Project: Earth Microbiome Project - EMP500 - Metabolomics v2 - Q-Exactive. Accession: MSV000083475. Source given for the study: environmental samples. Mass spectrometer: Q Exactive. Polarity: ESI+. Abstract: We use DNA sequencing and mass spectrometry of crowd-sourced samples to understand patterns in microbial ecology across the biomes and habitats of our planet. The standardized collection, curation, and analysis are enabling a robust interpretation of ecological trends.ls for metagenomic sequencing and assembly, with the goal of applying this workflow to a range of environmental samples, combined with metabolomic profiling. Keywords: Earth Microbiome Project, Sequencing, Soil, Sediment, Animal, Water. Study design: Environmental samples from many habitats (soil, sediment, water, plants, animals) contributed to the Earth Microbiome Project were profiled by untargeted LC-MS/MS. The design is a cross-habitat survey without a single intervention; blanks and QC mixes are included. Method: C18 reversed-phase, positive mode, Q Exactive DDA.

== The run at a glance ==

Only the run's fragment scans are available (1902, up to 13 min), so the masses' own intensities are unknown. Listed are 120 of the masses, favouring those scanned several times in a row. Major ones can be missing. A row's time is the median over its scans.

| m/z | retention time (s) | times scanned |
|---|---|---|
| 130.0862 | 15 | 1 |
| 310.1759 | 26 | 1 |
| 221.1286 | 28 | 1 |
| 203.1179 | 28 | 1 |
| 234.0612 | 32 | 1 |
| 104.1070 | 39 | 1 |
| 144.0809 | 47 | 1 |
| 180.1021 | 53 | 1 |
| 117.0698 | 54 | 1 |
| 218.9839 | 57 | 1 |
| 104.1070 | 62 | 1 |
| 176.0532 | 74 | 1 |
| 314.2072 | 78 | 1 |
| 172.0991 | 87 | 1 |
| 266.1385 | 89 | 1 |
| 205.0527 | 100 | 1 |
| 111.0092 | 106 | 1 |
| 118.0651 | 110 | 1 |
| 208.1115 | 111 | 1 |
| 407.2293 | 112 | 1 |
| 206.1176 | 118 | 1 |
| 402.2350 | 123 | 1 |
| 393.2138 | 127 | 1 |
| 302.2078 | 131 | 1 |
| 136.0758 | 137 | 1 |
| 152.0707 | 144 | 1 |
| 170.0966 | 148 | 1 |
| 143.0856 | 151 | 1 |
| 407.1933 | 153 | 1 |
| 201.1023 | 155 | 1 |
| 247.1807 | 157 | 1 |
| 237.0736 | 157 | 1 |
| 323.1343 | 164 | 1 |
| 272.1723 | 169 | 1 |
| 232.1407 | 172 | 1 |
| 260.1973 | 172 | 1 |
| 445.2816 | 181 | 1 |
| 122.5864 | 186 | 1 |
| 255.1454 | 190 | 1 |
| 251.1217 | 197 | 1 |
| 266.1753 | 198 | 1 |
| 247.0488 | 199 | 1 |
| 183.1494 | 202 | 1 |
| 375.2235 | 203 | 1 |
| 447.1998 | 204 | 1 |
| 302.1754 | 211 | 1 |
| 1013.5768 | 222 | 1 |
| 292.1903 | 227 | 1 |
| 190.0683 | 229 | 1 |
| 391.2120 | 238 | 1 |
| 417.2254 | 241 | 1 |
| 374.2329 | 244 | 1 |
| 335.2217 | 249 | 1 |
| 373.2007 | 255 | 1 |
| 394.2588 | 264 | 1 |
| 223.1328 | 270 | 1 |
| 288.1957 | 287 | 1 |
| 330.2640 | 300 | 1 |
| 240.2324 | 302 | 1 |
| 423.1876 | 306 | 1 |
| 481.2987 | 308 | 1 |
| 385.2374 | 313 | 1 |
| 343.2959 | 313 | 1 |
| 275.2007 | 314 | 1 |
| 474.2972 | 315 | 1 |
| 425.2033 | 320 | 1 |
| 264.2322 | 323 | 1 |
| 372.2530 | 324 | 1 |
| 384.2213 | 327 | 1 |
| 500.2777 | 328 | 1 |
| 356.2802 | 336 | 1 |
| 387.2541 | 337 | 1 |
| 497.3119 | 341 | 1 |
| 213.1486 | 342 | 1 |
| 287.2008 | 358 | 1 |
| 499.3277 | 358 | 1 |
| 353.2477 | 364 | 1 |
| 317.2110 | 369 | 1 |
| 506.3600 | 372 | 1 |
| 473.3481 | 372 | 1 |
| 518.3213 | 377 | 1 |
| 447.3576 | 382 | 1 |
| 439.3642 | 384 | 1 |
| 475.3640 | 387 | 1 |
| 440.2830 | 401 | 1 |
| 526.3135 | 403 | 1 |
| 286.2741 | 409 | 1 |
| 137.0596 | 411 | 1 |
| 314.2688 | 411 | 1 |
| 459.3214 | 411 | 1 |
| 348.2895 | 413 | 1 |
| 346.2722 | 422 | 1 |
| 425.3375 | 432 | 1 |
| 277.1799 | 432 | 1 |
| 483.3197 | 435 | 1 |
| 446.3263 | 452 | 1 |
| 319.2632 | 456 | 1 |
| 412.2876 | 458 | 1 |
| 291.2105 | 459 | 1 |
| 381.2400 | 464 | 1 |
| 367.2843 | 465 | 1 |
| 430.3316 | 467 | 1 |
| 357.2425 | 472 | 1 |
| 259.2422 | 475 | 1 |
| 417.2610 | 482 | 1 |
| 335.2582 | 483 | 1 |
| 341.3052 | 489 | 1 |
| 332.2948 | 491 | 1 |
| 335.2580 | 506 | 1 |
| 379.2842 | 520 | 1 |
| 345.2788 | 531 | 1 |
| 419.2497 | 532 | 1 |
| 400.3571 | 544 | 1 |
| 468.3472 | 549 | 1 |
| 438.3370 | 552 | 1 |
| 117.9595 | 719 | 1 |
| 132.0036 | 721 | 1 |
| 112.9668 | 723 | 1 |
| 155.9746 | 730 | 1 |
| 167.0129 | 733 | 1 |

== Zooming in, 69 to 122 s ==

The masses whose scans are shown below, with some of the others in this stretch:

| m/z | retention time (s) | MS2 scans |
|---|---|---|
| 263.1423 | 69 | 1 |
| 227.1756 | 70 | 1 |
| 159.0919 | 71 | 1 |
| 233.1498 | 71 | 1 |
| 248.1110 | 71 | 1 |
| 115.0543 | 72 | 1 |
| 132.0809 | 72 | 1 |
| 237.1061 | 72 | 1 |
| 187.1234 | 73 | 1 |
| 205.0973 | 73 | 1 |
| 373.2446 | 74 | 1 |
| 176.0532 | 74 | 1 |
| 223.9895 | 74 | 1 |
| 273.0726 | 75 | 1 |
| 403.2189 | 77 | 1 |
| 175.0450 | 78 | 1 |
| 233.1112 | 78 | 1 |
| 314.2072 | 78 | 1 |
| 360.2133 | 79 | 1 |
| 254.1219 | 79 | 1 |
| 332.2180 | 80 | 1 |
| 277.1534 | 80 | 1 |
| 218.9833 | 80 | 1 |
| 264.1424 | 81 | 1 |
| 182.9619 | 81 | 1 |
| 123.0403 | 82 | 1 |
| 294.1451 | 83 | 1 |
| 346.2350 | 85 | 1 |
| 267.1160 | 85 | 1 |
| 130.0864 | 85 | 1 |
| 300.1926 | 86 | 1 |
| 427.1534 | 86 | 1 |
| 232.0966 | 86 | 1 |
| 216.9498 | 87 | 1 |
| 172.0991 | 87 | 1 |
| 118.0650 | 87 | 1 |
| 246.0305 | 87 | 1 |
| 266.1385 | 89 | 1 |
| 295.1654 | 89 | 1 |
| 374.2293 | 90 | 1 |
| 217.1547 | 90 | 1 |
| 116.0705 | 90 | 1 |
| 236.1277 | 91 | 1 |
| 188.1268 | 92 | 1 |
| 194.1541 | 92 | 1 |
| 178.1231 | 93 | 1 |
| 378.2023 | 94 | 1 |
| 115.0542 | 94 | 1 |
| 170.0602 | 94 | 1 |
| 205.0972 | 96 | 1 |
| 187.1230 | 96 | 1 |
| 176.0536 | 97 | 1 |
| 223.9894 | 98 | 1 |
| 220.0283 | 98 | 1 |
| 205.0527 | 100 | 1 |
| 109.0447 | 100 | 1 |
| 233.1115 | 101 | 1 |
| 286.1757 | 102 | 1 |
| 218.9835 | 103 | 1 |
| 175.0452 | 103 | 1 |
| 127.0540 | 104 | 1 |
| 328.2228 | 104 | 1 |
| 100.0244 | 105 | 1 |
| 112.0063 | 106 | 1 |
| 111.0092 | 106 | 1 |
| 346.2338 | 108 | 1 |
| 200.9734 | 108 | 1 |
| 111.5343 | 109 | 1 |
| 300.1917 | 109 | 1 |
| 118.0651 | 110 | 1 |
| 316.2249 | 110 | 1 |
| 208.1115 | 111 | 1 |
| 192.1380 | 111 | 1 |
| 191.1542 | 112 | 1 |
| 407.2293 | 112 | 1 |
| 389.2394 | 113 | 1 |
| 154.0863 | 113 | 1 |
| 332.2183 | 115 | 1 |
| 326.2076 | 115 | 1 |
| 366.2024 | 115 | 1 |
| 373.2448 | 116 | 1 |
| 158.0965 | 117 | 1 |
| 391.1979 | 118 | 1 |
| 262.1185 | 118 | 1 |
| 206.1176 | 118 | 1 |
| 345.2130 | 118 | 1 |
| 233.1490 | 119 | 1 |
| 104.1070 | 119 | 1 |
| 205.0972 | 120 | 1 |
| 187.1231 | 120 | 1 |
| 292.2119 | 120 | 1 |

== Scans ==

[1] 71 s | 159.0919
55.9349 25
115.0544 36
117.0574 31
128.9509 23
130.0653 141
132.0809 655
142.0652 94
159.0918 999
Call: Likely formula C10H10N2 ([M+H]+, ion C10H11N2+).
Assigned peaks: m/z 159.0918 C10H11N2+ precursor; m/z 142.0652 C10H8N+; m/z 132.0809 C9H10N+; m/z 130.0653 C9H8N+; m/z 115.0544 C9H7+
Structure candidates for C10H10N2 [M+H]+, most likely first: 1,2,3,4-tetrahydropyrrolo[2,3-b]indole, c1ccc2c3c([nH]c2c1)NCC3: 15%; something else: 85%

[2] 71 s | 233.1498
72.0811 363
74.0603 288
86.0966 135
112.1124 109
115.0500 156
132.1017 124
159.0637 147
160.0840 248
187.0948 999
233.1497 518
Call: Best ion formula, uncertain: C10H21N2O4+. Likely class: Carboxylic acids and derivatives.
Assigned peaks: m/z 233.1497 C10H21N2O4+ precursor; m/z 132.1017 C6H14NO2+; m/z 115.0500 C4H7N2O2+; m/z 112.1124 C7H14N+; m/z 86.0966 C5H12N+; m/z 74.0603 C3H8NO+; m/z 72.0811 C4H10N+

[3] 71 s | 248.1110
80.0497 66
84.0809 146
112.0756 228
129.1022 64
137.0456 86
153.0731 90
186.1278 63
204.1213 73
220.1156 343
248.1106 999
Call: Best ion formula, uncertain: C13H15N2O3+. What was isolated is the M+1 isotope of that ion.

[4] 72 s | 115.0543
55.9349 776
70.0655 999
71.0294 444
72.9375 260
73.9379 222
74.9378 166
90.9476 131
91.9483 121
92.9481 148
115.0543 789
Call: Reads as inorganic or metal-containing ion.

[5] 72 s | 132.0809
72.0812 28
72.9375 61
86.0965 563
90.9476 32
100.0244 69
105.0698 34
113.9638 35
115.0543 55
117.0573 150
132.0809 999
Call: Ion formula C9H10N+; adduct and structure open.

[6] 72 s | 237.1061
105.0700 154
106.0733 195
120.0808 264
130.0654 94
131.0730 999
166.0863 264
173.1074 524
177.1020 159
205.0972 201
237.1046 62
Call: Best ion formula, uncertain: C11H14N3O3+. What was isolated is the M+1 isotope of that ion.

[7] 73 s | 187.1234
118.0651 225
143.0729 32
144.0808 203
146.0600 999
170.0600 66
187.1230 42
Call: Ion formula C12H15N2+; adduct and structure open. Some main peaks are unassigned, so the spectrum may be mixed.

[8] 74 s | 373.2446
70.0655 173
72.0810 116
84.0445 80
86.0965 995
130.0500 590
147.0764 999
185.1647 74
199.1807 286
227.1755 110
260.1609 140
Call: Tentatively Ile-Ile-Gln, CCC(C)C(N)C(=O)NC(C(=O)NC(CCC(N)=O)C(=O)O)C(C)CC or a related isomer (C17H32N4O5, [M+H]+).
Assigned peaks: m/z 260.1609 C11H22N3O4+; m/z 227.1755 C12H23N2O2+; m/z 199.1807 C11H23N2O+; m/z 185.1647 C10H21N2O+; m/z 147.0764 C5H11N2O3+; m/z 130.0500 C5H8NO3+; m/z 86.0965 C5H12N+; m/z 84.0445 C4H6NO+; m/z 72.0810 C4H10N+; m/z 70.0655 C4H8N+
Structure candidates for C17H32N4O5 [M+H]+, most likely first: Ile-Ile-Gln, CCC(C)C(N)C(=O)NC(C(=O)NC(CCC(N)=O)C(=O)O)C(C)CC: 12%; Ile-Leu-Gln, CCC(C)C(N)C(=O)NC(CC(C)C)C(=O)NC(CCC(N)=O)C(=O)O: 4%; Leu-Leu-Gln, CC(C)CC(N)C(=O)NC(CC(C)C)C(=O)NC(CCC(N)=O)C(=O)O: 3%; something else: 81%

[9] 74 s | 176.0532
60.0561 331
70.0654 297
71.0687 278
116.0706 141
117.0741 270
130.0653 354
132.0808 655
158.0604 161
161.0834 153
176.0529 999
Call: By mass alone: 130.0653 C9H8N+. Possible markers: 130.0653 (indole methylene).

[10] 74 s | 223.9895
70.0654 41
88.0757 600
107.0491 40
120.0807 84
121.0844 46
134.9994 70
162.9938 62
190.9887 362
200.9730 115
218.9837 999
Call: Reads as metal adduct ion.

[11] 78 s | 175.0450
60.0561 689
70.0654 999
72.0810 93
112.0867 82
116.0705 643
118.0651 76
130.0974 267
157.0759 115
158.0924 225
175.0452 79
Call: Unknown.

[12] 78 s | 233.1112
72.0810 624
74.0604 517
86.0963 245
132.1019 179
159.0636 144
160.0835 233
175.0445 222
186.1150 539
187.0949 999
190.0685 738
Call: By mass alone: 132.1019 C6H14NO2+, 86.0963 C5H12N+, 74.0604 C3H8NO+, 72.0810 C4H10N+. Possible markers: 86.0963 (leucine or isoleucine immonium).

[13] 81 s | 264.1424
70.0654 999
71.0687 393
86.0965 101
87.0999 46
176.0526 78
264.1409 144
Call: Tentatively Prolylyphenylalanine, O=C(O)C(Cc1ccccc1)NC(=O)C1CCCN1 or a related isomer (C14H18N2O3, [M+H]+). Likely class: Carboxylic acids and derivatives. What was isolated is the M+1 isotope of that ion.

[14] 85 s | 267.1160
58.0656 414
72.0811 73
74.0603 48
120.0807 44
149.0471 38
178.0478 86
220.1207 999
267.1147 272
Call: Formula only (level 4): C13H18N2O2S, [M+H]+.
Assigned peaks: m/z 267.1147 C13H19N2O2S+ precursor; m/z 220.1207 C12H16N2O2+•; m/z 120.0807 C8H10N+; m/z 74.0603 C3H8NO+; m/z 72.0811 C4H10N+; m/z 58.0656 C3H8N+

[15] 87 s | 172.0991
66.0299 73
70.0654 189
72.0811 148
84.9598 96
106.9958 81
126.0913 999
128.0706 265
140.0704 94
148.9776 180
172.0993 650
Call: By mass alone: 72.0811 C4H10N+.

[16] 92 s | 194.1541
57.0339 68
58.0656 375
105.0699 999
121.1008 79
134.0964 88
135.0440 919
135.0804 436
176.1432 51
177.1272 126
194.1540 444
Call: Ion formula C12H20NO+; adduct and structure open.
Assigned peaks: m/z 194.1540 C12H20NO+ precursor; m/z 177.1272 C12H17O+; m/z 176.1432 C12H18N+; m/z 135.0804 C9H11O+; m/z 134.0964 C9H12N+; m/z 121.1008 C9H13+; m/z 105.0699 C8H9+; m/z 58.0656 C3H8N+; m/z 57.0339 C3H5O+
Structure candidates for C12H19NO [M+H]+, most likely first: CCC(=O)C1=CCCCN2CCCC12 (in silico): 13%; CCC(=O)C1=CCCC2NC1CC2C (in silico): 4%; something else: 83%

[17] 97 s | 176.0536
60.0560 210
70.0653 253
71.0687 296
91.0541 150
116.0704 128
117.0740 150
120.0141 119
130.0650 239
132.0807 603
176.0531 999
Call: By mass alone: 130.0650 C9H8N+, 116.0704 C5H10NO2+, 91.0541 C7H7+, 70.0653 C4H8N+. Possible markers: 130.0650 (indole methylene), 91.0541 (benzyl or tropylium), 70.0653 (proline immonium).

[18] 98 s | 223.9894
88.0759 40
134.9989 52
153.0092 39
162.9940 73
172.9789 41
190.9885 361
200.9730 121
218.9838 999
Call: Reads as metal adduct ion.

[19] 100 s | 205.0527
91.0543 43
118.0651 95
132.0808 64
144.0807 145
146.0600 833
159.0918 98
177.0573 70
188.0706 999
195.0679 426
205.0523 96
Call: Best ion formula, uncertain: C8H13O4S+. Another ion of the same compound would help confirm this. Some main peaks are unassigned, so the spectrum may be mixed.

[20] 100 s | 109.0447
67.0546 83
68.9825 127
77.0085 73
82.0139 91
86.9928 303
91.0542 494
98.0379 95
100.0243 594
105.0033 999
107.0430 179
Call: No annotation.

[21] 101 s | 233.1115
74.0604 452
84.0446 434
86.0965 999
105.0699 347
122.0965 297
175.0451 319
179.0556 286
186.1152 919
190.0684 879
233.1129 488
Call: By mass alone: 122.0965 C8H12N+, 105.0699 C8H9+, 86.0965 C5H12N+, 84.0446 C4H6NO+, 74.0604 C3H8NO+. Possible markers: 86.0965 (leucine or isoleucine immonium), 84.0446 (glutamate or glutamine fragment).

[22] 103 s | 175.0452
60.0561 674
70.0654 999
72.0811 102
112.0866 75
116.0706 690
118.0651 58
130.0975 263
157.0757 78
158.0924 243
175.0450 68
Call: No confident match or formula.

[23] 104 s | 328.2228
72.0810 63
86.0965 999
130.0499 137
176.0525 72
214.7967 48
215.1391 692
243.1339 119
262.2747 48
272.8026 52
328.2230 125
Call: Ion formula C16H30N3O4+; adduct and structure open.
Assigned peaks: m/z 328.2230 C16H30N3O4+ precursor; m/z 243.1339 C11H19N2O4+; m/z 215.1391 C10H19N2O3+; m/z 130.0499 C5H8NO3+; m/z 86.0965 C5H12N+; m/z 72.0810 C4H10N+

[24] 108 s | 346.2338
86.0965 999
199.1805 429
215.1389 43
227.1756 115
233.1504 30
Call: Tentatively Leu-Leu-Thr, CC(C)CC(N)C(=O)NC(CC(C)C)C(=O)NC(C(=O)O)C(C)O or a related isomer (C16H31N3O5, [M+H]+). Likely class: Polypeptides.
Assigned peaks: m/z 227.1756 C12H23N2O2+; m/z 215.1389 C10H19N2O3+; m/z 199.1805 C11H23N2O+; m/z 86.0965 C5H12N+

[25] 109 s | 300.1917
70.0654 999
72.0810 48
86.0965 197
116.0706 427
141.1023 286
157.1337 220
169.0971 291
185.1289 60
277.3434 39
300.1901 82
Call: Likely formula C14H25N3O4 ([M+H]+, ion C14H26N3O4+). Likely class: Carboxylic acids and derivatives.
Assigned peaks: m/z 300.1901 C14H26N3O4+ precursor; m/z 185.1289 C9H17N2O2+; m/z 169.0971 C8H13N2O2+; m/z 157.1337 C8H17N2O+; m/z 141.1023 C7H13N2O+; m/z 116.0706 C5H10NO2+; m/z 86.0965 C5H12N+; m/z 72.0810 C4H10N+; m/z 70.0654 C4H8N+
Structure candidates for C14H25N3O4 [M+H]+, most likely first: Ala-Ile-Pro, CCC(C)C(NC(=O)C(C)N)C(=O)N1CCCC1C(=O)O: 21%; Ala-Leu-Pro, CC(C)CC(NC(=O)C(C)N)C(=O)N1CCCC1C(=O)O: 7%; something else: 72%

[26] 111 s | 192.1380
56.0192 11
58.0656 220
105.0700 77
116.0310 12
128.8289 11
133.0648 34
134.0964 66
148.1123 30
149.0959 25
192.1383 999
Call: Likely formula C12H17NO ([M+H]+, ion C12H18NO+).
Assigned peaks: m/z 192.1383 C12H18NO+ precursor; m/z 149.0959 C10H13O+; m/z 148.1123 C10H14N+; m/z 134.0964 C9H12N+; m/z 133.0648 C9H9O+; m/z 105.0700 C8H9+; m/z 58.0656 C3H8N+
Structure candidates, most likely first: Phendimetrazine, CC1C(c2ccccc2)OCCN1C as [M+H]+: 5%; trimethyl-(2-oxo-1-phenylpropyl)azanium, CC(=O)C(c1ccccc1)[N+](C)(C)C as [M]+: 5%; something else: 90%

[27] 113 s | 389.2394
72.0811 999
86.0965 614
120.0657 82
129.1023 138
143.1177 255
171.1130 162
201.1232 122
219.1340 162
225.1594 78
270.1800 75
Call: Likely formula C17H32N4O6 ([M+H]+, ion C17H33N4O6+). Likely class: Polypeptides.
Assigned peaks: m/z 225.1594 C12H21N2O2+; m/z 219.1340 C9H19N2O4+; m/z 201.1232 C9H17N2O3+; m/z 171.1130 C8H15N2O2+; m/z 143.1177 C7H15N2O+; m/z 129.1023 C6H13N2O+; m/z 120.0657 C4H10NO3+; m/z 86.0965 C5H12N+; m/z 72.0811 C4H10N+
Structure candidates for C17H32N4O6 [M+H]+, most likely first: CCC(C)C(NC(=O)CN)C(=O)NC(C(=O)NC(C(=O)O)C(C)O)C(C)C (in silico): 13%; something else: 87%

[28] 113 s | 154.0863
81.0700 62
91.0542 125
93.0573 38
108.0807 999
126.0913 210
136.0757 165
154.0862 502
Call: Ion formula C8H12NO2+; adduct and structure open.
Assigned peaks: m/z 154.0862 C8H12NO2+ precursor; m/z 136.0757 C8H10NO+; m/z 126.0913 C7H12NO+; m/z 108.0807 C7H10N+; m/z 91.0542 C7H7+; m/z 81.0700 C6H9+

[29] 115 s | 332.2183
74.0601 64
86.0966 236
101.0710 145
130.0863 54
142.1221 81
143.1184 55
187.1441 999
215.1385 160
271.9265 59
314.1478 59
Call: Likely formula C15H29N3O5 ([M+H]+, ion C15H30N3O5+). Likely class: Carboxylic acids and derivatives.
Assigned peaks: m/z 215.1385 C10H19N2O3+; m/z 187.1441 C9H19N2O2+; m/z 143.1184 C7H15N2O+; m/z 142.1221 C8H16NO+; m/z 130.0863 C6H12NO2+; m/z 101.0710 C4H9N2O+; m/z 86.0966 C5H12N+; m/z 74.0601 C3H8NO+
Structure candidates for C15H29N3O5 [M+H]+, most likely first: Thr-Leu-Val, CC(C)CC(NC(=O)C(N)C(C)O)C(=O)NC(C(=O)O)C(C)C: 16%; Thr-Ile-Val, CCC(C)C(NC(=O)C(N)C(C)O)C(=O)NC(C(=O)O)C(C)C: 11%; something else: 73%

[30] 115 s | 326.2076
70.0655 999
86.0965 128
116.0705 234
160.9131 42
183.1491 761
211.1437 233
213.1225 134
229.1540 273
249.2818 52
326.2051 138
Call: Likely formula C16H27N3O4 ([M+H]+, ion C16H28N3O4+). Likely class: Carboxylic acids and derivatives.
Assigned peaks: m/z 326.2051 C16H28N3O4+ precursor; m/z 229.1540 C11H21N2O3+; m/z 213.1225 C10H17N2O3+; m/z 211.1437 C11H19N2O2+; m/z 183.1491 C10H19N2O+; m/z 116.0705 C5H10NO2+; m/z 86.0965 C5H12N+; m/z 70.0655 C4H8N+
Structure candidates for C16H27N3O4 [M+H]+, most likely first: Pro-Leu-Pro, CC(C)CC(NC(=O)C1CCCN1)C(=O)N1CCCC1C(=O)O: 21%; Pro-Ile-Pro, CCC(C)C(NC(=O)C1CCCN1)C(=O)N1CCCC1C(=O)O: 18%; something else: 61%

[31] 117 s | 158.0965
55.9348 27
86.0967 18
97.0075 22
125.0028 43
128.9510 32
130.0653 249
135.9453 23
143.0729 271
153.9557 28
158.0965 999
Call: Ion formula C11H12N+; adduct and structure open.
Assigned peaks: m/z 158.0965 C11H12N+ precursor; m/z 143.0729 C10H9N+•; m/z 130.0653 C9H8N+

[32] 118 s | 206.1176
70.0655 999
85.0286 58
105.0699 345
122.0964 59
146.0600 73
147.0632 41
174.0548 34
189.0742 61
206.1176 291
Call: Likely formula C12H15NO2 ([M+H]+, ion C12H16NO2+).
Assigned peaks: m/z 206.1176 C12H16NO2+ precursor; m/z 146.0600 C9H8NO+; m/z 122.0964 C8H12N+; m/z 105.0699 C8H9+; m/z 85.0286 C4H5O2+; m/z 70.0655 C4H8N+
Structure candidates for C12H15NO2 [M+H]+, most likely first: (3-methylphenyl) pyrrolidine-2-carboxylate, Cc1cccc(OC(=O)C2CCCN2)c1: 38%; (4-methylphenyl) pyrrolidine-2-carboxylate, Cc1ccc(OC(=O)C2CCCN2)cc1: 8%; something else: 54%

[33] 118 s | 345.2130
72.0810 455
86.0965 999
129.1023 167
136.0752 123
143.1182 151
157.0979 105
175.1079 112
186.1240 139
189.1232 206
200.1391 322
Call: Likely formula C15H28N4O5 ([M+H]+, ion C15H29N4O5+). Likely class: Polypeptides.
Assigned peaks: m/z 200.1391 C9H18N3O2+; m/z 189.1232 C8H17N2O3+; m/z 186.1240 C8H16N3O2+; m/z 175.1079 C7H15N2O3+; m/z 157.0979 C7H13N2O2+; m/z 143.1182 C7H15N2O+; m/z 136.0752 C8H10NO+; m/z 129.1023 C6H13N2O+; m/z 86.0965 C5H12N+; m/z 72.0810 C4H10N+

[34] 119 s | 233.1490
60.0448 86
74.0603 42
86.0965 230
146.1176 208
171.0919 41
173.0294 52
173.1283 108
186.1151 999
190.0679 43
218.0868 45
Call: Ion formula C10H21N2O4+; adduct and structure open. This scan alone may not settle the call. Some main peaks are unassigned, so the spectrum may be mixed.

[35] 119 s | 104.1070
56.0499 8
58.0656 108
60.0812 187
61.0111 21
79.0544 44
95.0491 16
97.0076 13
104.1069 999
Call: Tentatively Choline, C[N+](C)(C)CCO or a related isomer (C5H14NO, [M]+). Likely class: Organonitrogen compounds.
Assigned peaks: m/z 104.1069 C5H14NO+ precursor; m/z 60.0812 C3H10N+; m/z 58.0656 C3H8N+; m/z 56.0499 C3H6N+
Structure candidates for C5H14NO [M]+, most likely first: Choline, C[N+](C)(C)CCO: 46%; something else: 54%

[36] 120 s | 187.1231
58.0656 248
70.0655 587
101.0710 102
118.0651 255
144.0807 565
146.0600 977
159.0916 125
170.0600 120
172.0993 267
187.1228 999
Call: Ion formula C12H15N2+; adduct and structure open.
Assigned peaks: m/z 187.1228 C12H15N2+ precursor; m/z 172.0993 C11H12N2+•; m/z 159.0916 C10H11N2+; m/z 144.0807 C10H10N+; m/z 118.0651 C8H8N+; m/z 70.0655 C4H8N+; m/z 58.0656 C3H8N+
Structure candidates for C12H16N2O [M+H-H2O]+, most likely first: Bufotenine, CN(C)CCc1c[nH]c2ccc(O)cc12: 36%; something else: 64%

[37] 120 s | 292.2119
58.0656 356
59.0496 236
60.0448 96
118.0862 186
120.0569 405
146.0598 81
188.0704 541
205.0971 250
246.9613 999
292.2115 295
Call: Best ion formula, uncertain: C14H30NO5+. This scan alone may not settle the call.

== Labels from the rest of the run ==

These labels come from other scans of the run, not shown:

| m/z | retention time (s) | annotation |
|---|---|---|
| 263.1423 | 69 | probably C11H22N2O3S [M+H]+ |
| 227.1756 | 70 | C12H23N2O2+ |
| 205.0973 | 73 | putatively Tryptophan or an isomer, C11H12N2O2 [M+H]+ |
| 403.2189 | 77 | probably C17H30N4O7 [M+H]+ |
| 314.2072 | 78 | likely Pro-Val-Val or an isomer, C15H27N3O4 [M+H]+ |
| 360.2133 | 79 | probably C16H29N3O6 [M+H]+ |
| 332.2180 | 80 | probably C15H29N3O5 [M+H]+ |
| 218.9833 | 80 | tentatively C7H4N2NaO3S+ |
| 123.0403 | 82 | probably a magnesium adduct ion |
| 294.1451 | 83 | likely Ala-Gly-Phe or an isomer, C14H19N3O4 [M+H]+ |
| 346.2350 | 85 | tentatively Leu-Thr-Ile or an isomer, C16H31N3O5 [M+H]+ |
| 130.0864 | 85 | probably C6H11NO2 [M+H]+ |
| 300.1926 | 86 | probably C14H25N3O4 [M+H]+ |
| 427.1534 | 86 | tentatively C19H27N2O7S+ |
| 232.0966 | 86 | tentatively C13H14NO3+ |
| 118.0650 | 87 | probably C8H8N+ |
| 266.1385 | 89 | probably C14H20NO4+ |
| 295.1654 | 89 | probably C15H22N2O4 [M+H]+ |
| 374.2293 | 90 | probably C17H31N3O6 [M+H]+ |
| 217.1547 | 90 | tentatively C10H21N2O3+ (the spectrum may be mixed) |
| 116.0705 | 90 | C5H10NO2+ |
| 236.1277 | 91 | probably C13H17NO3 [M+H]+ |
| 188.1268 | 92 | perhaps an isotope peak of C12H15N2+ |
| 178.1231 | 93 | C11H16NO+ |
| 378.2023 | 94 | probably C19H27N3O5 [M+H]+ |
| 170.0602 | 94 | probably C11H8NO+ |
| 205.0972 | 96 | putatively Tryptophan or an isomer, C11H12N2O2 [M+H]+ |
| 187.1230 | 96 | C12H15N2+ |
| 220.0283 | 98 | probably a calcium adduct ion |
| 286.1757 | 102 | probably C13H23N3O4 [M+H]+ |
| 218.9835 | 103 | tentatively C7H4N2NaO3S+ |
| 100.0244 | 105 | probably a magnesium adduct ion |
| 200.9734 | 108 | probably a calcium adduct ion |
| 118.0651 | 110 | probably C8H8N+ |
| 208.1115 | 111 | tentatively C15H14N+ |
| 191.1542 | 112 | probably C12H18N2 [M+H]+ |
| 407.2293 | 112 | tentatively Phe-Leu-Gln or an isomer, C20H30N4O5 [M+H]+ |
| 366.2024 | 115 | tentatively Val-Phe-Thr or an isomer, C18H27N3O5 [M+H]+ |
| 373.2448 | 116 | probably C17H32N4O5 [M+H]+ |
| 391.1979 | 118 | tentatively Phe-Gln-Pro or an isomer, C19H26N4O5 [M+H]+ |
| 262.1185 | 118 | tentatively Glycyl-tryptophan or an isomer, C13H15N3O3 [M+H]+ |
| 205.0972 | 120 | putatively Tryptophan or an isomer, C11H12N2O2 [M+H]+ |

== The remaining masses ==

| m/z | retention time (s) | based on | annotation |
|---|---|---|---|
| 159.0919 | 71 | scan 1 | probably C10H10N2 [M+H]+ |
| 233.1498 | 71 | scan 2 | tentatively C10H21N2O4+ |
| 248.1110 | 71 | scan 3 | perhaps an isotope peak of C13H15N2O3+ |
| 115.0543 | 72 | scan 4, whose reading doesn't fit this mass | unlabelled |
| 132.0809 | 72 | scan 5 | probably C9H10N+ |
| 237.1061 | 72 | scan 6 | perhaps an isotope peak of C11H14N3O3+ |
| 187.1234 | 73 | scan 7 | probably C12H15N2+ (the spectrum may be mixed) |
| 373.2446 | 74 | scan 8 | tentatively Ile-Ile-Gln or an isomer, C17H32N4O5 [M+H]+ |
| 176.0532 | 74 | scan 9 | unlabelled |
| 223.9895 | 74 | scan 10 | probably a metal adduct ion |
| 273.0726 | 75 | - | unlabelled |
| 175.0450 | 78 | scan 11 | unlabelled |
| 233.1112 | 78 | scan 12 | unlabelled |
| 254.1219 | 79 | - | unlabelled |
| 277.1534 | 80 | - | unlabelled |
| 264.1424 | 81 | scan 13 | perhaps an isotope peak of C14H19N2O3+ |
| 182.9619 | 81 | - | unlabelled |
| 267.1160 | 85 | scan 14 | probably C13H18N2O2S [M+H]+ |
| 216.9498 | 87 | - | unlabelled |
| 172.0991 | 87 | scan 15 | unlabelled |
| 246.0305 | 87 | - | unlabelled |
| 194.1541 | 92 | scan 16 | C12H20NO+ |
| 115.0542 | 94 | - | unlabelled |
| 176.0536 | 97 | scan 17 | unlabelled |
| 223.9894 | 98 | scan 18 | probably a metal adduct ion |
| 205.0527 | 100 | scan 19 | tentatively C8H13O4S+ (the spectrum may be mixed) |
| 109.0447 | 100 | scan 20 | unlabelled |
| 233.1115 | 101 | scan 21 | unlabelled |
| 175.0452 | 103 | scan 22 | unlabelled |
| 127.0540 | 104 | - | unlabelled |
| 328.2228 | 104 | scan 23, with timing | probably [M+H-H2O]+ of the molecule that gives 346.2338 (tentatively Leu-Leu-Thr or an isomer) |
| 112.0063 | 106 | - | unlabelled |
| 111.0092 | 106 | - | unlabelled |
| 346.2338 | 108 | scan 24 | tentatively Leu-Leu-Thr or an isomer, C16H31N3O5 [M+H]+ |
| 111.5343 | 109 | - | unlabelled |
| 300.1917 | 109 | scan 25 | probably C14H25N3O4 [M+H]+ |
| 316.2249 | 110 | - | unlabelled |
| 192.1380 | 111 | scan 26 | probably C12H17NO [M+H]+ |
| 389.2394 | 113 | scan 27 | probably C17H32N4O6 [M+H]+ |
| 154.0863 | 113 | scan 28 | C8H12NO2+ |
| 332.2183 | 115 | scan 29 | probably C15H29N3O5 [M+H]+ |
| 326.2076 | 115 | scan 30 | probably C16H27N3O4 [M+H]+ |
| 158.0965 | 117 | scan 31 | C11H12N+ |
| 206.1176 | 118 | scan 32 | probably C12H15NO2 [M+H]+ |
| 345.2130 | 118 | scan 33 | probably C15H28N4O5 [M+H]+ |
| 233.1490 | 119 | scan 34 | probably C10H21N2O4+ (the spectrum may be mixed) |
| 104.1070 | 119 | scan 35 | tentatively Choline or an isomer, C5H14NO [M]+ |
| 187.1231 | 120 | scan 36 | C12H15N2+ |
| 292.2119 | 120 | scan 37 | tentatively C14H30NO5+ |

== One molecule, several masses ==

- At 108 s, 2 masses probably come from one molecule, tentatively Leu-Leu-Thr or an isomer (C16H31N3O5): 346.2338 [M+H]+ and 328.2228 [M+H-H2O]+.